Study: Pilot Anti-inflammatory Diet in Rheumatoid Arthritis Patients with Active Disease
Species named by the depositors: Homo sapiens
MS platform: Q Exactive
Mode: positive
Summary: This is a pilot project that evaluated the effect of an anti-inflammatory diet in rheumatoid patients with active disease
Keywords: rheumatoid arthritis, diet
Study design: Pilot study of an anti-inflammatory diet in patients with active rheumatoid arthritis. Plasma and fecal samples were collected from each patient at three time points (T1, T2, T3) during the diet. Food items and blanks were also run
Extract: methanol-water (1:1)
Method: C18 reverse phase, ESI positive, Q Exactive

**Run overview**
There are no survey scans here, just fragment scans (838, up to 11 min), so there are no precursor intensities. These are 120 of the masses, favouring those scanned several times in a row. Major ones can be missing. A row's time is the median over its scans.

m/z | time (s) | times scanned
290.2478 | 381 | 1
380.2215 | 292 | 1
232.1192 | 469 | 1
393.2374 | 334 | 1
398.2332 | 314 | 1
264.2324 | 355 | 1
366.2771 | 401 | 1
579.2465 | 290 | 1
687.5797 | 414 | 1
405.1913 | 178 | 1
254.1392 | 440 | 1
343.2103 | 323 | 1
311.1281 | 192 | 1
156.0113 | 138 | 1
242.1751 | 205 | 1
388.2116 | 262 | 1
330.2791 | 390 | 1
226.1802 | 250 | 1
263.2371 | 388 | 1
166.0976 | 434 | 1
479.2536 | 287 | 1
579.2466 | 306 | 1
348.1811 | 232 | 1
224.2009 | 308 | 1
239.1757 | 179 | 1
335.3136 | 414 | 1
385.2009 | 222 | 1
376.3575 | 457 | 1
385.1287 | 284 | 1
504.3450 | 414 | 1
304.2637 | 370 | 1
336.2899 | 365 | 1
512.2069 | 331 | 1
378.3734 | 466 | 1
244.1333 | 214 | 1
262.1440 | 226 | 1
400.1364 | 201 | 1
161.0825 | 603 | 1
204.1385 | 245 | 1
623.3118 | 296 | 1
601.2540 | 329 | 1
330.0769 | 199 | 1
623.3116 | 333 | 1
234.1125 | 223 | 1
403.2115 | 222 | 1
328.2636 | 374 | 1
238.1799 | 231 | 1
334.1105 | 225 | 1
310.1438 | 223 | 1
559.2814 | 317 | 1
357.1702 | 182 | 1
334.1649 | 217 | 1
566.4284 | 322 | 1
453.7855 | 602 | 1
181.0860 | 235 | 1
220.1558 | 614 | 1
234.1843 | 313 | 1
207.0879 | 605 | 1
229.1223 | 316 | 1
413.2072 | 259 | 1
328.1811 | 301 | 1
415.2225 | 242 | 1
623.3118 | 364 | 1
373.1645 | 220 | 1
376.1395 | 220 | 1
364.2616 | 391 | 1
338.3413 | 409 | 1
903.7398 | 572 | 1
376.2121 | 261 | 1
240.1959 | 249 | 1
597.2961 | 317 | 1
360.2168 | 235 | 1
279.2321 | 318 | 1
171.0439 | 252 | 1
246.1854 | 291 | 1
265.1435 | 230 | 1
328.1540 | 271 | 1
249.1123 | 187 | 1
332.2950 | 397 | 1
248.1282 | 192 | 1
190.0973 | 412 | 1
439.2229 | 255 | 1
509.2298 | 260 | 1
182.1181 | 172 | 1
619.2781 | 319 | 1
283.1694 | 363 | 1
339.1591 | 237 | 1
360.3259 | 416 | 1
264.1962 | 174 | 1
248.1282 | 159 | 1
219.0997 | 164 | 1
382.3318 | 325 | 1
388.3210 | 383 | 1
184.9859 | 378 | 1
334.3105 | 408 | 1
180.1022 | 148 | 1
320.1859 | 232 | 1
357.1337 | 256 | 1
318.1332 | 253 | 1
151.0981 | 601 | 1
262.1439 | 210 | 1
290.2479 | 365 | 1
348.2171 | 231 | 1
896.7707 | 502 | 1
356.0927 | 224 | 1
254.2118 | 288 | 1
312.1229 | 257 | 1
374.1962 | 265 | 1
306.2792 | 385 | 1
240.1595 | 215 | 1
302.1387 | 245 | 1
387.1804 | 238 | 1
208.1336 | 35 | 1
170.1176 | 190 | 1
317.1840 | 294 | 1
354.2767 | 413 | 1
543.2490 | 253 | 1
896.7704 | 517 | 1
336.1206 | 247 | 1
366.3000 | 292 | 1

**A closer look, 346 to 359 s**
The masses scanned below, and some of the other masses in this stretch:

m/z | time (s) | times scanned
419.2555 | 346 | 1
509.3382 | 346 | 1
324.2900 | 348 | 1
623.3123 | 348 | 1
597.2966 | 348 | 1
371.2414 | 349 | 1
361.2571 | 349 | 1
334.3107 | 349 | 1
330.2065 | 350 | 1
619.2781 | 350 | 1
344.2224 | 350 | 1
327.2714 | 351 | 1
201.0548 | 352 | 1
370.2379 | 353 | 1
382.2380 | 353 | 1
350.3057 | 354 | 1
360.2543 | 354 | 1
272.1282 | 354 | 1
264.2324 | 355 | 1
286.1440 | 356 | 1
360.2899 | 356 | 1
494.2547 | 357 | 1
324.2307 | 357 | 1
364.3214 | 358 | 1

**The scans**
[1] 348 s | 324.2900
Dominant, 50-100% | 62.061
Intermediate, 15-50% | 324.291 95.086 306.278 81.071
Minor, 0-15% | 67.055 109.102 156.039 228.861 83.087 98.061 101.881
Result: Lipid: NAE 18:2 (C20H37NO2, [M+H]+).
Assigned peaks:
  62.061 = C2H8NO+
  67.055 = C5H7+
  81.071 = C6H9+
  83.087 = C6H11+
  95.086 = C7H11+
  98.061 = C5H8NO+
  109.102 = C8H13+
  324.291 = C20H38NO2+ precursor

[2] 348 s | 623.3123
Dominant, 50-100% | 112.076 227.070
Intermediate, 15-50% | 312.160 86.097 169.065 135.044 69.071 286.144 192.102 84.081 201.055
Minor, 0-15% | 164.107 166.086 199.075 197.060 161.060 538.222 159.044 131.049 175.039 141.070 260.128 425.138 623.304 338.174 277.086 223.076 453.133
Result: Ion formula C38H43N2O6+; adduct and structure open. Class: Benzodioxoles.
Assigned peaks:
  69.071 = C5H9+
  84.081 = C5H10N+
  86.097 = C5H12N+
  112.076 = C6H10NO+
  131.049 = C9H7O+
  135.044 = C8H7O2+
  141.070 = C11H9+
  159.044 = C10H7O2+
  161.060 = C10H9O2+
  164.107 = C10H14NO+
  166.086 = C9H12NO2+
  169.065 = C12H9O+
  175.039 = C10H7O3+
  192.102 = C11H14NO2+
  197.060 = C13H9O2+
  199.075 = C13H11O2+
  201.055 = C12H9O3+
  227.070 = C14H11O3+
  260.128 = C15H18NO3+
  286.144 = C17H20NO3+
  312.160 = C19H22NO3+
  425.138 = C27H21O5+ (loss of C11H22N2O)
  538.222 = C33H32NO6+ (loss of C5H11N)

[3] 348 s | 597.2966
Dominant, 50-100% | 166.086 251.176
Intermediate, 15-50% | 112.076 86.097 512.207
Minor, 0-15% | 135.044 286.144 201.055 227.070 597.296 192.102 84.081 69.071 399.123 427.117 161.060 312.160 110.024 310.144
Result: Tentatively O=C(C1C(C=CC=Cc2ccc3c(c2)OCO3)C(C=Cc2ccc3c(c2)OCO3)C1C(=O)N1CCCCC1)N1CCCCC1 or a related isomer (C36H40N2O6, [M+H]+).
Assigned peaks:
  69.071 = C5H9+
  84.081 = C5H10N+
  86.097 = C5H12N+
  112.076 = C6H10NO+
  135.044 = C8H7O2+
  166.086 = C9H12NO2+
  192.102 = C11H14NO2+
  201.055 = C12H9O3+
  227.070 = C14H11O3+
  251.176 = C14H23N2O2+
  286.144 = C17H20NO3+
  399.123 = C25H19O5+ (loss of C11H22N2O)
  512.207 = C31H30NO6+ (loss of C5H11N)
  597.296 = C36H41N2O6+ precursor
Candidates for C36H40N2O6 [M+H]+, with the chance of each:
  O=C(C1C(C=CC=Cc2ccc3c(c2)OCO3)C(C=Cc2ccc3c(c2)OCO3)C1C(=O)N1CCCCC1)N1CCCCC1 (35%)
  O=C(C=CC1C(C=Cc2ccc3c(c2)OCO3)C(C=Cc2ccc3c(c2)OCO3)C1C(=O)N1CCCCC1)N1CCCCC1 (3%)
  not listed (62%)

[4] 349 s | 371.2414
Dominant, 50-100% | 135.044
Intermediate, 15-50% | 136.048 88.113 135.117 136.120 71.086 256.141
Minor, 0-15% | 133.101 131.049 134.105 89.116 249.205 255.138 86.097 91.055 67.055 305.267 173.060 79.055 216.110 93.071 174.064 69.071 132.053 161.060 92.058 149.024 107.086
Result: Ion C23H32NO3+, likely [M+H]+ of C23H31NO3; structure open. Class: Benzodioxoles. The selected precursor is its M+1 isotope peak.

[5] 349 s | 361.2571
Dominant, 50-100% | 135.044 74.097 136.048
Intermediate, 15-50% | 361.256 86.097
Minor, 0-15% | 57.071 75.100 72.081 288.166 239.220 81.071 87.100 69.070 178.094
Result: Small ions: 86.097 C5H12N+, 81.071 C6H9+, 74.097 C4H12N+, 72.081 C4H10N+. Often a marker: 86.097 (leucine or isoleucine immonium); isomers are possible. No formula scored well. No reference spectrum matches.

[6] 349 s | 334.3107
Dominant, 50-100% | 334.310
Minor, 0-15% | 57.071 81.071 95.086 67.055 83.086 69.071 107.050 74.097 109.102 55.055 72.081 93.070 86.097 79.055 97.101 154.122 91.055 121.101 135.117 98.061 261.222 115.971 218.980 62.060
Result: Ion formula C22H40NO+; adduct and structure open. Class: Fatty Acyls.
Assigned peaks:
  55.055 = C4H7+
  57.071 = C4H9+
  62.060 = C2H8NO+
  67.055 = C5H7+
  69.071 = C5H9+
  72.081 = C4H10N+
  74.097 = C4H12N+
  79.055 = C6H7+
  81.071 = C6H9+
  83.086 = C6H11+
  86.097 = C5H12N+
  91.055 = C7H7+
  93.070 = C7H9+
  95.086 = C7H11+
  97.101 = C7H13+
  98.061 = C5H8NO+
  107.050 = C7H7O+
  109.102 = C8H13+
  121.101 = C9H13+
  135.117 = C10H15+ (loss of C12H25NO)
  154.122 = C9H16NO+ (loss of C13H24)
  261.222 = C18H29O+ (loss of C4H11N)
  334.310 = C22H40NO+ precursor

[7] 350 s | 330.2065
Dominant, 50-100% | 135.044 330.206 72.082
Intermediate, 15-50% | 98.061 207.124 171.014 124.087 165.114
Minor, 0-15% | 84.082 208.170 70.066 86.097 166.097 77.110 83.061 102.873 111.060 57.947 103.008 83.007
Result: Small ions: 166.097 C8H12N3O+, 165.114 C8H13N4+, 124.087 C6H10N3+, 98.061 C5H8NO+, 86.097 C5H12N+, 83.061 C4H7N2+, 70.066 C4H8N+. No formula scored well. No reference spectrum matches.

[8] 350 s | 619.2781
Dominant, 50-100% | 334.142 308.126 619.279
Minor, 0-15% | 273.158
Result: Appears at about the same time as scan 3, and together they fit one molecule, C36H40N2O6, as [M+H]+ there and [M+Na]+ here. Tentatively O=C(C1C(C=CC=Cc2ccc3c(c2)OCO3)C(C=Cc2ccc3c(c2)OCO3)C1C(=O)N1CCCCC1)N1CCCCC1 or a related isomer (C36H40N2O6, [M+Na]+). Class: Benzodioxoles. This ion alone may not settle the call.
Assigned peaks:
  273.158 = C14H22N2NaO2+
  308.126 = C17H19NNaO3+
  334.142 = C19H21NNaO3+
  619.279 = C36H40N2NaO6+ precursor

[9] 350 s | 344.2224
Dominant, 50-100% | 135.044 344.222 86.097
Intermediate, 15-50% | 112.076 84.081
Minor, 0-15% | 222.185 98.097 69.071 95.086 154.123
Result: Neutral formula C21H29NO3 ([M+H]+); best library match Piperolein B, SMILES O=C(CCCCCCC=Cc1ccc2c(c1)OCO2)N1CCCCC1.
Assigned peaks:
  69.071 = C5H9+
  84.081 = C5H10N+ tetrahydropyridinium (piperidine type)
  86.097 = C5H12N+
  95.086 = C7H11+
  98.097 = C6H12N+
  112.076 = C6H10NO+
  135.044 = C8H7O2+
  154.123 = C9H16NO+ (loss of C12H14O2)
  222.185 = C14H24NO+ (loss of C7H6O2)
  344.222 = C21H30NO3+ precursor

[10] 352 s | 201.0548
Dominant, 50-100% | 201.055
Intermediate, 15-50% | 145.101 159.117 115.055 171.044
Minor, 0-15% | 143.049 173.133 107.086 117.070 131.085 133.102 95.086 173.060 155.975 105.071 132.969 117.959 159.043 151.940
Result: Ion formula C12H9O3+; adduct and structure open. May be an in-source fragment.

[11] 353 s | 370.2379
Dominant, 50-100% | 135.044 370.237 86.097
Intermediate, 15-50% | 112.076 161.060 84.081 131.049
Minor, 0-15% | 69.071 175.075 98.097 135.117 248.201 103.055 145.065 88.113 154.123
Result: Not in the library, but it fragments like Piperolein B (O=C(CCCCCCC=Cc1ccc2c(c1)OCO2)N1CCCCC1) offset by +26.0157 = +C2H2. (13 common, 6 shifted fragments) Ion C23H32NO3+, neutral C23H31NO3. Likely change: C2H2 more (two carbons and a double bond). The formula is firmer than the structure.
Assigned peaks:
  69.071 = C5H9+
  84.081 = C5H10N+
  86.097 = C5H12N+
  98.097 = C6H12N+
  103.055 = C8H7+
  112.076 = C6H10NO+
  131.049 = C9H7O+
  135.044 = C8H7O2+
  145.065 = C10H9O+
  154.123 = C9H16NO+
  161.060 = C10H9O2+
  175.075 = C11H11O2+ (loss of C12H21NO)
  248.201 = C16H26NO+ (loss of C7H6O2)
  370.237 = C23H32NO3+ precursor

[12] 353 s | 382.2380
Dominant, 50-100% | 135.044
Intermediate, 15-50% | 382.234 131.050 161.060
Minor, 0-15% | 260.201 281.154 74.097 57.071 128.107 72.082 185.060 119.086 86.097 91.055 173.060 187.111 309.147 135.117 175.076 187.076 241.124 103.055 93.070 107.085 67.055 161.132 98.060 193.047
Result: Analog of guineensine (CC(C)CNC(=O)C=CC=CCCCCCCC=Cc1ccc2c(c1)OCO2); mass difference -2.0157, -H2. 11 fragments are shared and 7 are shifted. Formula C24H31NO3, [M+H]+. The formula is firmer than the structure.
Assigned peaks:
  57.071 = C4H9+
  67.055 = C5H7+
  72.082 = C4H10N+
  74.097 = C4H12N+
  86.097 = C5H12N+
  91.055 = C7H7+
  93.070 = C7H9+
  107.085 = C8H11+
  128.107 = C7H14NO+
  131.050 = C9H7O+
  135.044 = C8H7O2+
  161.060 = C10H9O2+
  173.060 = C11H9O2+
  175.076 = C11H11O2+
  185.060 = C12H9O2+ (loss of C12H23NO)
  187.076 = C12H11O2+ (loss of C12H21NO)
  281.154 = C19H21O2+ (loss of C5H11NO)
  382.234 = C24H32NO3+ precursor

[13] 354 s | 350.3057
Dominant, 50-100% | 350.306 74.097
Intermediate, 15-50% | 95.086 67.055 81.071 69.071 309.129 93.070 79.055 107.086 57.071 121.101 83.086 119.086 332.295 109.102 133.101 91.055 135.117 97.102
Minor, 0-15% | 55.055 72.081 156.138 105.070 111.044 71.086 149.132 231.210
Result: Ion formula C22H40NO2+; adduct and structure open.
Assigned peaks:
  55.055 = C4H7+
  57.071 = C4H9+
  67.055 = C5H7+
  69.071 = C5H9+
  71.086 = C5H11+
  72.081 = C4H10N+
  74.097 = C4H12N+
  79.055 = C6H7+
  81.071 = C6H9+
  83.086 = C6H11+
  91.055 = C7H7+
  93.070 = C7H9+
  95.086 = C7H11+
  97.102 = C7H13+
  105.070 = C8H9+
  107.086 = C8H11+
  109.102 = C8H13+
  111.044 = C6H7O2+
  119.086 = C9H11+
  121.101 = C9H13+
  133.101 = C10H13+
  135.117 = C10H15+
  149.132 = C11H17+
  156.138 = C9H18NO+ (loss of C13H22O)
  231.210 = C17H27+ (loss of C5H13NO2)
  332.295 = C22H38NO+ (loss of H2O)
  350.306 = C22H40NO2+ precursor

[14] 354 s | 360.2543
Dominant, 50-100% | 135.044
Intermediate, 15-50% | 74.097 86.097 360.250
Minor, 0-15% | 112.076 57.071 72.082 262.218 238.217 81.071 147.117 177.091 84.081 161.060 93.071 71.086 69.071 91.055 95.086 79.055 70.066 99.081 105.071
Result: Tentatively CC(C)CNC(=O)CCCCCCCCC=Cc1ccc2c(c1)OCO2 or a related isomer (C22H33NO3, [M+H]+). Class: Benzodioxoles.
Assigned peaks:
  57.071 = C4H9+
  69.071 = C5H9+
  71.086 = C5H11+
  72.082 = C4H10N+
  74.097 = C4H12N+
  81.071 = C6H9+
  84.081 = C5H10N+
  86.097 = C5H12N+
  91.055 = C7H7+
  93.071 = C7H9+
  112.076 = C6H10NO+
  135.044 = C8H7O2+
  147.117 = C11H15+
  161.060 = C10H9O2+ (loss of C12H25NO)
  177.091 = C11H13O2+ (loss of C11H21NO)
  238.217 = C15H28NO+ (loss of C7H6O2)
  262.218 = C17H28NO+ (loss of C5H6O2)
  360.250 = C22H34NO3+ precursor

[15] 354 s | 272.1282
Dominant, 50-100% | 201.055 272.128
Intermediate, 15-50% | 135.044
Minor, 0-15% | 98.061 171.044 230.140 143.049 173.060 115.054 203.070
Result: C16H17NO3, [M+H]+: Piperyline or an isomer (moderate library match). O=C(C=CC=Cc1ccc2c(c1)OCO2)N1CCCC1.
Assigned peaks:
  98.061 = C5H8NO+ (loss of C11H10O2)
  115.054 = C9H7+ (loss of C7H11NO3)
  135.044 = C8H7O2+ (loss of C8H11NO)
  143.049 = C10H7O+ (loss of C6H11NO2)
  171.044 = C11H7O2+ (loss of C5H11NO)
  173.060 = C11H9O2+ (loss of C5H9NO)
  201.055 = C12H9O3+ (loss of C4H9N)
  272.128 = C16H18NO3+ precursor

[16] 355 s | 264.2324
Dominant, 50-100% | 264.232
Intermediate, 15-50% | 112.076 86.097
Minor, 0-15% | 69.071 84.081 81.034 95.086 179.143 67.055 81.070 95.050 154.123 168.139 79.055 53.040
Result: A weak lead: FA 12:2 amide of piperidine, C17H29NO, [M+H]+.
Assigned peaks:
  67.055 = C5H7+ (loss of C12H23NO)
  69.071 = C5H9+ (loss of C12H21NO)
  81.034 = C5H5O+ (loss of C12H25N)
  81.070 = C6H9+ (loss of C11H21NO)
  84.081 = C5H10N+ (loss of C12H20O)
  86.097 = C5H12N+ (loss of C12H18O)
  95.050 = C6H7O+ (loss of C11H23N)
  95.086 = C7H11+ (loss of C10H19NO)
  112.076 = C6H10NO+ (loss of C11H20)
  154.123 = C9H16NO+ (loss of C8H14)
  179.143 = C12H19O+ (loss of C5H11N)
  264.232 = C17H30NO+ precursor

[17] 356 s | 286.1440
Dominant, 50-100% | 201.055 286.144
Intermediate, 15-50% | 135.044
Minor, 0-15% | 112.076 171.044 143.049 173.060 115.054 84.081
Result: [M+H]+, C17H19NO3, O=C(C=CC=Cc1ccc2c(c1)OCO2)N1CCCCC1, Piperine [level 2]. Class: Alkaloids and derivatives.
Assigned peaks:
  84.081 = C5H10N+ tetrahydropyridinium (piperidine type)
  112.076 = C6H10NO+ (loss of C11H10O2)
  115.054 = C9H7+ (loss of C8H13NO3)
  135.044 = C8H7O2+ (loss of C9H13NO)
  143.049 = C10H7O+ (loss of C7H13NO2)
  171.044 = C11H7O2+ (loss of C6H13NO)
  173.060 = C11H9O2+ (loss of C6H11NO)
  201.055 = C12H9O3+ (loss of C5H11N)
  286.144 = C17H20NO3+ precursor

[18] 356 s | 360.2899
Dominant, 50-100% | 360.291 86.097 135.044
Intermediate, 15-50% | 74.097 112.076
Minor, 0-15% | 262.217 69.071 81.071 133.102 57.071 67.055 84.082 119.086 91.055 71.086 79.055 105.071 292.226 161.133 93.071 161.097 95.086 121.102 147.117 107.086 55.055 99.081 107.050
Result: Ion C23H38NO2+, likely [M+H]+ of C23H37NO2; structure open.
Assigned peaks:
  55.055 = C4H7+
  57.071 = C4H9+
  67.055 = C5H7+
  69.071 = C5H9+
  71.086 = C5H11+
  74.097 = C4H12N+
  79.055 = C6H7+
  81.071 = C6H9+
  84.082 = C5H10N+
  86.097 = C5H12N+
  91.055 = C7H7+
  93.071 = C7H9+
  95.086 = C7H11+
  99.081 = C6H11O+
  105.071 = C8H9+
  107.050 = C7H7O+
  107.086 = C8H11+
  112.076 = C6H10NO+
  119.086 = C9H11+
  121.102 = C9H13+
  133.102 = C10H13+
  135.044 = C8H7O2+
  147.117 = C11H15+
  161.097 = C11H13O+ (loss of C12H25NO)
  161.133 = C12H17+ (loss of C11H21NO2)
  262.217 = C17H28NO+ (loss of C6H10O)
  360.291 = C23H38NO2+ precursor

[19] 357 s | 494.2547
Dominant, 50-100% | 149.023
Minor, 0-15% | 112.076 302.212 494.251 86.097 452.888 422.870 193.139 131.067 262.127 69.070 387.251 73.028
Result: Small ions: 112.076 C6H10NO+, 86.097 C5H12N+. No formula scored well. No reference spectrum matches.

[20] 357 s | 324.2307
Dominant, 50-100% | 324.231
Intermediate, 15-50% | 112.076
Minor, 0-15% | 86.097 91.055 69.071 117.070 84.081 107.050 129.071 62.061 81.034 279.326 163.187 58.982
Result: Small ions: 117.070 C9H9+, 112.076 C6H10NO+, 107.050 C7H7O+, 91.055 C7H7+, 86.097 C5H12N+, 84.081 C5H10N+, 81.034 C5H5O+. Often a marker: 91.055 (benzyl or tropylium), 86.097 (leucine or isoleucine immonium), 84.081 (lysine or pipecolate immonium); isomers are possible. No formula scored well. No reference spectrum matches.

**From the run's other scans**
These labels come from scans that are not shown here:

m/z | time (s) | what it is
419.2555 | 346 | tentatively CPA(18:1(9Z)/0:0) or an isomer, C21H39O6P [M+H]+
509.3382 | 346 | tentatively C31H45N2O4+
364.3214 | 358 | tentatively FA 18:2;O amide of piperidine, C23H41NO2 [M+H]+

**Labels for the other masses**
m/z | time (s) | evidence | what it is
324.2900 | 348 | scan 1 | NAE 18:2, C20H37NO2 [M+H]+
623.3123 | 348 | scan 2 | C38H43N2O6+
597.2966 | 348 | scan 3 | tentatively O=C(C1C(C=CC=Cc2ccc3c(c2)OCO3)C(C=Cc2ccc3c(c2)OCO3)C1C(=O)N1CCCCC1)N1CCCCC1 or an isomer, C36H40N2O6 [M+H]+
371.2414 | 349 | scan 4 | perhaps an isotope peak of C23H32NO3+
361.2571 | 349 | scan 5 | unknown
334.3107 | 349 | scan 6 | C22H40NO+
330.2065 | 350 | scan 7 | unknown
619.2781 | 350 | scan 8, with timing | probably [M+Na]+ of the molecule that gives 597.2966 (C36H40N2O6)
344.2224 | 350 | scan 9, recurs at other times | putatively Piperolein B, C21H29NO3 [M+H]+ (perhaps background, or a peak's tail)
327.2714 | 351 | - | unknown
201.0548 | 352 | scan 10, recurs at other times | probably C12H9O3+ (perhaps background, or a peak's tail)
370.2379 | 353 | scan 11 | C23H32NO3+
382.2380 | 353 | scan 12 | probably C24H31NO3 [M+H]+
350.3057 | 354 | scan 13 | C22H40NO2+
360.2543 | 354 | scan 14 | tentatively CC(C)CNC(=O)CCCCCCCCC=Cc1ccc2c(c1)OCO2 or an isomer, C22H33NO3 [M+H]+
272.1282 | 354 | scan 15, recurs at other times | tentatively Piperyline or an isomer, C16H17NO3 [M+H]+ (perhaps background, or a peak's tail)
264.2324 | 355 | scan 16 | tentatively FA 12:2 amide of piperidine, C17H29NO [M+H]+
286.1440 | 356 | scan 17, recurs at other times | putatively Piperine, C17H19NO3 [M+H]+ (perhaps background, or a peak's tail)
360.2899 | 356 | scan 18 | probably C23H37NO2 [M+H]+
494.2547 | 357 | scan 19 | unknown
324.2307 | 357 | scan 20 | unknown

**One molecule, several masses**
- At 348 s, 2 masses probably come from one molecule, tentatively O=C(C1C(C=CC=Cc2ccc3c(c2)OCO3)C(C=Cc2ccc3c(c2)OCO3)C1C(=O)N1CCCCC1)N1CCCCC1 or an isomer (C36H40N2O6): 597.2966 [M+H]+ and 619.2781 [M+Na]+.